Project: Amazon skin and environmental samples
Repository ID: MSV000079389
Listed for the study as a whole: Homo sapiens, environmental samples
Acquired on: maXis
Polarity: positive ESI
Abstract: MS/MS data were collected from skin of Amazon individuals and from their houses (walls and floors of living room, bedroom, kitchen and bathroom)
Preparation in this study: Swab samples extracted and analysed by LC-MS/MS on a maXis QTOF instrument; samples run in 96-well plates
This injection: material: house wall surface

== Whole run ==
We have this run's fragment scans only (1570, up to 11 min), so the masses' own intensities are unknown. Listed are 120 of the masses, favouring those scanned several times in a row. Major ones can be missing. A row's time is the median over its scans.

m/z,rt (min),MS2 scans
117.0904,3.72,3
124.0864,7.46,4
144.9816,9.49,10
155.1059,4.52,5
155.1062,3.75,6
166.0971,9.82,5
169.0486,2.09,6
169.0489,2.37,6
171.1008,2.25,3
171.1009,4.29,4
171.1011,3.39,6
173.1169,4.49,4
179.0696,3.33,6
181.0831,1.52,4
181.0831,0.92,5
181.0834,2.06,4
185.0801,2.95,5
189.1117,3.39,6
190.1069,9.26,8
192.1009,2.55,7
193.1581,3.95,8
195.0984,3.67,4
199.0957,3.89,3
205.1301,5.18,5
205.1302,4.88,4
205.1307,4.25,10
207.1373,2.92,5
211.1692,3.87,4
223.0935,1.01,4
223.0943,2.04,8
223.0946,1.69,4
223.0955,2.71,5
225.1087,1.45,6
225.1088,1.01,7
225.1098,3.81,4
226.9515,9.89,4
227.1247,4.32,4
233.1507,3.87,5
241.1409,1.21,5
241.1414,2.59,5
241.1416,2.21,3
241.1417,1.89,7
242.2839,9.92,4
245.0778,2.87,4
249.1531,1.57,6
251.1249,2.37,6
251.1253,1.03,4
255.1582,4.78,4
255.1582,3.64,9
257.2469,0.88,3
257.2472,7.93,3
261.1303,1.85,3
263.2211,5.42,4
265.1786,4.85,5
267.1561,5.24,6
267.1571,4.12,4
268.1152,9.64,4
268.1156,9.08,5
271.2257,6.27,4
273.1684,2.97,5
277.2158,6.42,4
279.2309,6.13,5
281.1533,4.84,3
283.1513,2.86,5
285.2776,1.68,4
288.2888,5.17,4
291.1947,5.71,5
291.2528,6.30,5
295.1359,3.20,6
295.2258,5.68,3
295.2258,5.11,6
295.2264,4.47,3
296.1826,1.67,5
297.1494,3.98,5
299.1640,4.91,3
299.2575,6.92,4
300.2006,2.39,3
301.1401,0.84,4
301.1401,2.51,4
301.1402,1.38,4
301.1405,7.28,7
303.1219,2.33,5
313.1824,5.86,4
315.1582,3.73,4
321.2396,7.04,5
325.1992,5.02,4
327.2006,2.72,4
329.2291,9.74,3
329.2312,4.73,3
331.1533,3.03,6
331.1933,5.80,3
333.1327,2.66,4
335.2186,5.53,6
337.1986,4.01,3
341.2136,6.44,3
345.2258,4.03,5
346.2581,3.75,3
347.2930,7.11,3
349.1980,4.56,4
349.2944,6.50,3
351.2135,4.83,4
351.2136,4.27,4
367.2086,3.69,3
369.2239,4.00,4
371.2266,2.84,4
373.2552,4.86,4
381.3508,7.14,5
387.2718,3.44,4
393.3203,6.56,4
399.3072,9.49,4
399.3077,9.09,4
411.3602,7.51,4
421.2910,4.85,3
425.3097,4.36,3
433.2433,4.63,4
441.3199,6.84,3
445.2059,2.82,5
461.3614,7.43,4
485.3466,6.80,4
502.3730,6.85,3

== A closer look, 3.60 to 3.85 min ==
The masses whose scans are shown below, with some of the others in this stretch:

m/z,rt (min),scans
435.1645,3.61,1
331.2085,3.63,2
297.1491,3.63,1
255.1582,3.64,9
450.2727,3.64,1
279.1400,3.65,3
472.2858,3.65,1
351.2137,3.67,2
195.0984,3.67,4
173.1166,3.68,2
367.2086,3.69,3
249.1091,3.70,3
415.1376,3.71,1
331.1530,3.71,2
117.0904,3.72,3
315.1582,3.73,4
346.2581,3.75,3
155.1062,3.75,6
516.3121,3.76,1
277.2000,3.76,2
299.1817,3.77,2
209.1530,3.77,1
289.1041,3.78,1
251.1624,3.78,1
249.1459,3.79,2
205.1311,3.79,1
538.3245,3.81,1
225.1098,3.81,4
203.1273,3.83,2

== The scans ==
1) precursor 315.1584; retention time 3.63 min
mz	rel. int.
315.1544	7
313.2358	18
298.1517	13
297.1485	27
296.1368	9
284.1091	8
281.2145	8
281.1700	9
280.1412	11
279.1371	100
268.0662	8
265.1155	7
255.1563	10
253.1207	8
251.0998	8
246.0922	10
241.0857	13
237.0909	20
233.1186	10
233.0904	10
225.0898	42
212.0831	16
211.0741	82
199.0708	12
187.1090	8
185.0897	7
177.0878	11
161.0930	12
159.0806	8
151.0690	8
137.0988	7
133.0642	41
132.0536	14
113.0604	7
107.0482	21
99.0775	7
Composition C19H23O4+; not identified further.
Peaks: m/z 107.0482 C7H7O+ | m/z 113.0604 C6H9O2+ | m/z 133.0642 C9H9O+ | m/z 159.0806 C11H11O+ | m/z 211.0741 C14H11O2+ | m/z 212.0831 C14H12O2+• | m/z 225.0898 C15H13O2+ | m/z 233.1186 C14H17O3+ | m/z 237.0909 C16H13O2+ | m/z 241.0857 C15H13O3+ | m/z 253.1207 C17H17O2+ | m/z 279.1371 C19H19O2+ | m/z 297.1485 C19H21O3+

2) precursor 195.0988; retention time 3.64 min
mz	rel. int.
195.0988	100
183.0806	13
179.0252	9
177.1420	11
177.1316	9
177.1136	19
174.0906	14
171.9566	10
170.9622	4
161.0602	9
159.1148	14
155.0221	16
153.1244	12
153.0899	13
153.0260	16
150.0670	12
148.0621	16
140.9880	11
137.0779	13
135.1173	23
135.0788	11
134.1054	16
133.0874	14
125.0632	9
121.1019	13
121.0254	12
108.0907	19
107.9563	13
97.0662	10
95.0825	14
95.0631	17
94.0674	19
Best ion formula, uncertain: C9H16NaO3+. This scan alone may not settle the call.

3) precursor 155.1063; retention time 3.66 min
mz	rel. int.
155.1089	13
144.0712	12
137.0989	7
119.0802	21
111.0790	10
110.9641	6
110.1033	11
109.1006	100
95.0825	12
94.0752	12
Ion C9H15O2+, likely [M+H]+ of C9H14O2; structure open. This scan alone may not settle the call.
Peaks: m/z 109.1006 C8H13+
Structure candidates, most likely first: Boschnialactone, CC1CCC2CC(=O)OCC12 as [M+H]+: 0.06 | 5-pent-1-enyloxolan-2-one, CCCC=CC1CCC(=O)O1 as [M+H]+: 0.05 | Hexacyclonate, O=C(O)CC1(CO)CCCCC1 as [M+H-H2O]+: 0.03 | none of these: 0.86

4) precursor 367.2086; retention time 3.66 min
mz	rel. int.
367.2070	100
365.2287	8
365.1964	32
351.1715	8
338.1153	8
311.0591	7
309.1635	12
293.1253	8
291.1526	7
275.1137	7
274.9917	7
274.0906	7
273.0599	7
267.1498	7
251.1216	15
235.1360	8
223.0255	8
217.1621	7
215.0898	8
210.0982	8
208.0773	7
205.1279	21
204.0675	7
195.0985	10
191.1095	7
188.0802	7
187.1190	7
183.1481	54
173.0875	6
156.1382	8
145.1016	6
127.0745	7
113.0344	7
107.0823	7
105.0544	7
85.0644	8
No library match. No formula scored well. Fragments with one fitting formula: 145.1016 C11H13+, 113.0344 C4H5N2O2+, 105.0544 C4H9O3+.

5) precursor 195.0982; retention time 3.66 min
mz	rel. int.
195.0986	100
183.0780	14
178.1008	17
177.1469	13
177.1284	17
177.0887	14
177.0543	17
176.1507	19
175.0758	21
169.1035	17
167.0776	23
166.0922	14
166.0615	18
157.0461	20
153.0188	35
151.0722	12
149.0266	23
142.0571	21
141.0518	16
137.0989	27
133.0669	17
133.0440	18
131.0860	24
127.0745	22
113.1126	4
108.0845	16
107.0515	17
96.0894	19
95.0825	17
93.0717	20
Best ion formula, uncertain: C9H16NaO3+. This scan alone may not settle the call.

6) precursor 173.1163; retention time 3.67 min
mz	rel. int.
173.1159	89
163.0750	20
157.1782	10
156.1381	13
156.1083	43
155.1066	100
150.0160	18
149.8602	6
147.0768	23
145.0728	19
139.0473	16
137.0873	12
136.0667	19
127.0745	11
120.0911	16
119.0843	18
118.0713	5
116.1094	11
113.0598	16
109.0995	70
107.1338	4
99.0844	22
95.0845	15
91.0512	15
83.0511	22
Composition C9H17O3+; not identified further. This scan alone may not settle the call. Some main peaks are unassigned, so the spectrum may be mixed.

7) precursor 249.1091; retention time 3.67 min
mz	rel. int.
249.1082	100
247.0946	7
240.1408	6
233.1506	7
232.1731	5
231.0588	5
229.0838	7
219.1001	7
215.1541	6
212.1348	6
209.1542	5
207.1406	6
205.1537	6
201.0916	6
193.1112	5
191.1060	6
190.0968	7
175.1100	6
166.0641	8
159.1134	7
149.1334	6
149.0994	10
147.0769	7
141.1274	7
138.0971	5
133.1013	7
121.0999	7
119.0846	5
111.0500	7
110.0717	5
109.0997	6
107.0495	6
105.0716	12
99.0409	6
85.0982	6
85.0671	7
Best ion formula, uncertain: C12H18NaO4+. This ion alone may not settle the call.

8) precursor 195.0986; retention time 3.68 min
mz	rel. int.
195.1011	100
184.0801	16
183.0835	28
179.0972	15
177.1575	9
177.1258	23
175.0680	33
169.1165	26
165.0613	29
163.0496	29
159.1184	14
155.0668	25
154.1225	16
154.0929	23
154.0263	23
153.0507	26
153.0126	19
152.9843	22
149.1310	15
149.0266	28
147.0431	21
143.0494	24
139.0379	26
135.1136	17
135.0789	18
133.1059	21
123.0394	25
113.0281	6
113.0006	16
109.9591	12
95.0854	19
Best ion formula, uncertain: C9H16NaO3+. This scan alone may not settle the call.

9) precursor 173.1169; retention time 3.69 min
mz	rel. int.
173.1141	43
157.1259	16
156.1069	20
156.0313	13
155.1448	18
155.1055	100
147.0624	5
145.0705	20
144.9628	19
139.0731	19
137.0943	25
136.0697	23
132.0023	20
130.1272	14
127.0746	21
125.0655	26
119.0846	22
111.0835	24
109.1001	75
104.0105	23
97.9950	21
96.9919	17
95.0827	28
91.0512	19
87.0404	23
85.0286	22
Ion C9H17O3+, likely [M+H]+ of C9H16O3; structure open.

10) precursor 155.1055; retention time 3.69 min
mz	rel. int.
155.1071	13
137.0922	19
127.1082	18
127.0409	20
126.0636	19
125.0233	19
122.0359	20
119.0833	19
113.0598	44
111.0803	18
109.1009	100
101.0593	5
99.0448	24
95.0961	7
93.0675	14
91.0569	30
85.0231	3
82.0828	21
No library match. No formula scored well. Precursor loses 2 H2O to 119.0833, CH2O2 to 109.1009. Fragments with one fitting formula: 109.1009 C8H13+, 99.0448 C5H7O2+.

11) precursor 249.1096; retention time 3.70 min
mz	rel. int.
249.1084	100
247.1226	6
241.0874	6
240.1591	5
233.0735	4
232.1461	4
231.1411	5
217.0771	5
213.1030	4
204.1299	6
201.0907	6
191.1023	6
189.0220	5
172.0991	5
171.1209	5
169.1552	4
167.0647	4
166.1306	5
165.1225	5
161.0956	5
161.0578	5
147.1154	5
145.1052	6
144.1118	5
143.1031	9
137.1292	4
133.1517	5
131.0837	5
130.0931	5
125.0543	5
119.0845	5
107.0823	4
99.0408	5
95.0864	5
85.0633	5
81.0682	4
Composition C12H18NaO4+; not identified further. This ion alone may not settle the call.

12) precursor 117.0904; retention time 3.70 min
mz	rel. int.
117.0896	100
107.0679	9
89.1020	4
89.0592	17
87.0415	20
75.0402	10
Best ion formula, uncertain: C6H13O2+. This scan alone may not settle the call.

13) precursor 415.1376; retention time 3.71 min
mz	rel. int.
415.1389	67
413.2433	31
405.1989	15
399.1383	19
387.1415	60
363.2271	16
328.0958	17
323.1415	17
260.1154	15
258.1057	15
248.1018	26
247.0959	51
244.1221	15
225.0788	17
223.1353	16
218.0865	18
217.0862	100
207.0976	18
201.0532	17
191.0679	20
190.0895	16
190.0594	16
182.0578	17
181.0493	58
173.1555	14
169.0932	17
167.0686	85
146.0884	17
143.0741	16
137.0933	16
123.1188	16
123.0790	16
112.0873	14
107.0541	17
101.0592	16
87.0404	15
Best ion formula, uncertain: C22H23O8+. This scan alone may not settle the call.

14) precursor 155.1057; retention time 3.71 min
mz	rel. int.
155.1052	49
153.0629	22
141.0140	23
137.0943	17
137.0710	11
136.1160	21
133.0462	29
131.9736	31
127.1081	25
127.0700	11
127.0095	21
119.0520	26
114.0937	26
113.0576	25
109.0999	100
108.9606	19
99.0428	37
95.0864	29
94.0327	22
Best ion formula, uncertain: C9H15O2+. This scan alone may not settle the call.

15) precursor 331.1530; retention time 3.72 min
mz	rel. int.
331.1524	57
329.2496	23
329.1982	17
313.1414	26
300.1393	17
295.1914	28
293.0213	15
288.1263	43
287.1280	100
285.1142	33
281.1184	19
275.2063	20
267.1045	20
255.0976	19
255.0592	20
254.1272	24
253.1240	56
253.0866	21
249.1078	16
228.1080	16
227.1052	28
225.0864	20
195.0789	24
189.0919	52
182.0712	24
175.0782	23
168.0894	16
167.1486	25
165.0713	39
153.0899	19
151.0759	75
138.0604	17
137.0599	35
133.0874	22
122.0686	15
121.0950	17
Best ion formula, uncertain: C19H23O5+. This scan alone may not settle the call.

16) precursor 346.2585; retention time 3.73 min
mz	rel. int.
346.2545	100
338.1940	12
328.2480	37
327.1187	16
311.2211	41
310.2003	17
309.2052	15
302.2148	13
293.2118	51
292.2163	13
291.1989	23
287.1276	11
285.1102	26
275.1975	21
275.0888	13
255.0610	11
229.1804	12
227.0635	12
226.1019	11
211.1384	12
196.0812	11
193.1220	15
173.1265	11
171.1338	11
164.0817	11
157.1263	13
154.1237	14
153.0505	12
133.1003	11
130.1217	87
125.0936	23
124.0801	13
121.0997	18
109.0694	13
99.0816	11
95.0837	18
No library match. Formula candidates: C18H36NO5+, score 0.85. The first would be C18H35NO5 as [M+H]+. Under C18H36NO5+: assigned product ions: 328.2480 C18H34NO4+, 311.2211 C18H31O4+, 293.2118 C18H29O3+, 229.1804 C13H25O3+, 154.1237 C9H16NO+, 133.1003 C10H13+, 130.1217 C7H16NO+. Precursor loses H2O to 328.2480, H2O + NH3 to 311.2211.

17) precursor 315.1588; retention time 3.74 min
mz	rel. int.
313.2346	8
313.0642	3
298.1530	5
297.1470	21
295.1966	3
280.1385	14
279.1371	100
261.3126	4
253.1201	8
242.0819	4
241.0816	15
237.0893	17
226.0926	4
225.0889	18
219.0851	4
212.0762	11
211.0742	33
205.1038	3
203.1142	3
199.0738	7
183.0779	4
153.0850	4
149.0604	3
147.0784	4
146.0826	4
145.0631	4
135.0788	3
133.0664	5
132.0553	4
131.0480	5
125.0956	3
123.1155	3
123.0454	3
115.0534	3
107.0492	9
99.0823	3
Ion C19H23O4+, likely [M+H]+ of C19H22O4; structure open. This scan alone may not settle the call.
Peaks: m/z 107.0492 C7H7O+ | m/z 211.0742 C14H11O2+ | m/z 279.1371 C19H19O2+ | m/z 297.1470 C19H21O3+
Structure candidates for C19H22O4 [M+H]+, most likely first: Oc1ccc2cc1Oc1ccc(cc1)CCC(O)CC(O)CC2: 0.17 | Oc1ccc2cc1Oc1ccc(cc1)C(O)CC(O)CCCC2: 0.05 | Oc1ccc2cc1-c1cc(ccc1O)CCC(O)CC(O)CC2: 0.03 | Oc1ccc2cc1Oc1ccc(cc1)C(O)CCCC(O)CC2: 0.03 | none of these: 0.72

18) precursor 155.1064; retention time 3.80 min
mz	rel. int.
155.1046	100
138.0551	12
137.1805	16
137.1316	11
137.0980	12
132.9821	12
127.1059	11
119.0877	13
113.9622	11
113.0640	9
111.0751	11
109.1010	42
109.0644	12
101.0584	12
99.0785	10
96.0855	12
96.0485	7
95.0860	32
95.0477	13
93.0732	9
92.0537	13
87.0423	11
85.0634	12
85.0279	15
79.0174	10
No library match. No formula scored well. Precursor loses CH2O2 to 109.1010, C2H6O to 109.0644, C2H4O2 to 95.0860. Fragments with one fitting formula: 109.1010 C8H13+, 95.0860 C7H11+, 85.0279 C4H5O2+.

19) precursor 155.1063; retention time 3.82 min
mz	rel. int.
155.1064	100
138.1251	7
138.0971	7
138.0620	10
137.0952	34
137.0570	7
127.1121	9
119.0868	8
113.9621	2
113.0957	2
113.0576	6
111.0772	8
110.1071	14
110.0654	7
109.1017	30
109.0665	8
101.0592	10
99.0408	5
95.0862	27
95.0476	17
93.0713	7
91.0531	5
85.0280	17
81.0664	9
Ion C9H15O2+, likely [M+H]+ of C9H14O2; structure open. This scan alone may not settle the call.
Peaks: m/z 85.0280 C4H5O2+ | m/z 95.0862 C7H11+ | m/z 101.0592 C5H9O2+ | m/z 109.1017 C8H13+ | m/z 113.0957 C7H13O+ | m/z 127.1121 C8H15O+ | m/z 137.0952 C9H13O+ | m/z 155.1064 C9H15O2+ (precursor)
Structure candidates for C9H14O2 [M+H]+, most likely first: 5-pent-1-enyloxolan-2-one, CCCC=CC1CCC(=O)O1: 0.13 | 5-(3-methylbut-1-enyl)oxolan-2-one, CC(C)C=CC1CCC(=O)O1: 0.04 | none of these: 0.83

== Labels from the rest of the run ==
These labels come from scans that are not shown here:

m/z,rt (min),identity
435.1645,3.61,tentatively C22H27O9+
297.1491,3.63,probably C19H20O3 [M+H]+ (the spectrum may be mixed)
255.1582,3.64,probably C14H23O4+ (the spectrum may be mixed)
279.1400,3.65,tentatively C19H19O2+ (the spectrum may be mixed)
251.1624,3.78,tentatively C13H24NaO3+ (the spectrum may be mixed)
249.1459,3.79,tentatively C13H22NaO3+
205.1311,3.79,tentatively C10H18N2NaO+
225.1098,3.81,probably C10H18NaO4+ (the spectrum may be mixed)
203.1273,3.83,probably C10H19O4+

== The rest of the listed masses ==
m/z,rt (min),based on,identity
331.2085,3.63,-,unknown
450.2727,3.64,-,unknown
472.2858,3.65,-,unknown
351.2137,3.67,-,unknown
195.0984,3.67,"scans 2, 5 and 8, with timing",probably [M+Na]+ of the molecule that gives 173.1166 (C9H16O3)
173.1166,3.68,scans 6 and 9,probably C9H16O3 [M+H]+
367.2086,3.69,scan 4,unknown
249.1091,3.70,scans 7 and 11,tentatively C12H18NaO4+
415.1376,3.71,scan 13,tentatively C22H23O8+
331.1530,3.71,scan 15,tentatively C19H23O5+
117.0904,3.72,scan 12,tentatively C6H13O2+
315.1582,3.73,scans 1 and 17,probably C19H22O4 [M+H]+
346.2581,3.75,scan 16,unknown
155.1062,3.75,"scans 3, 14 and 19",probably C9H14O2 [M+H]+
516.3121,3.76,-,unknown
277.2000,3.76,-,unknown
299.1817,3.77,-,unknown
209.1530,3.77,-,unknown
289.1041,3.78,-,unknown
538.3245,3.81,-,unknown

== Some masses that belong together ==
- At 3.68 min, 2 masses probably come from one molecule, C9H16O3: 173.1166 [M+H]+ and 195.0984 [M+Na]+.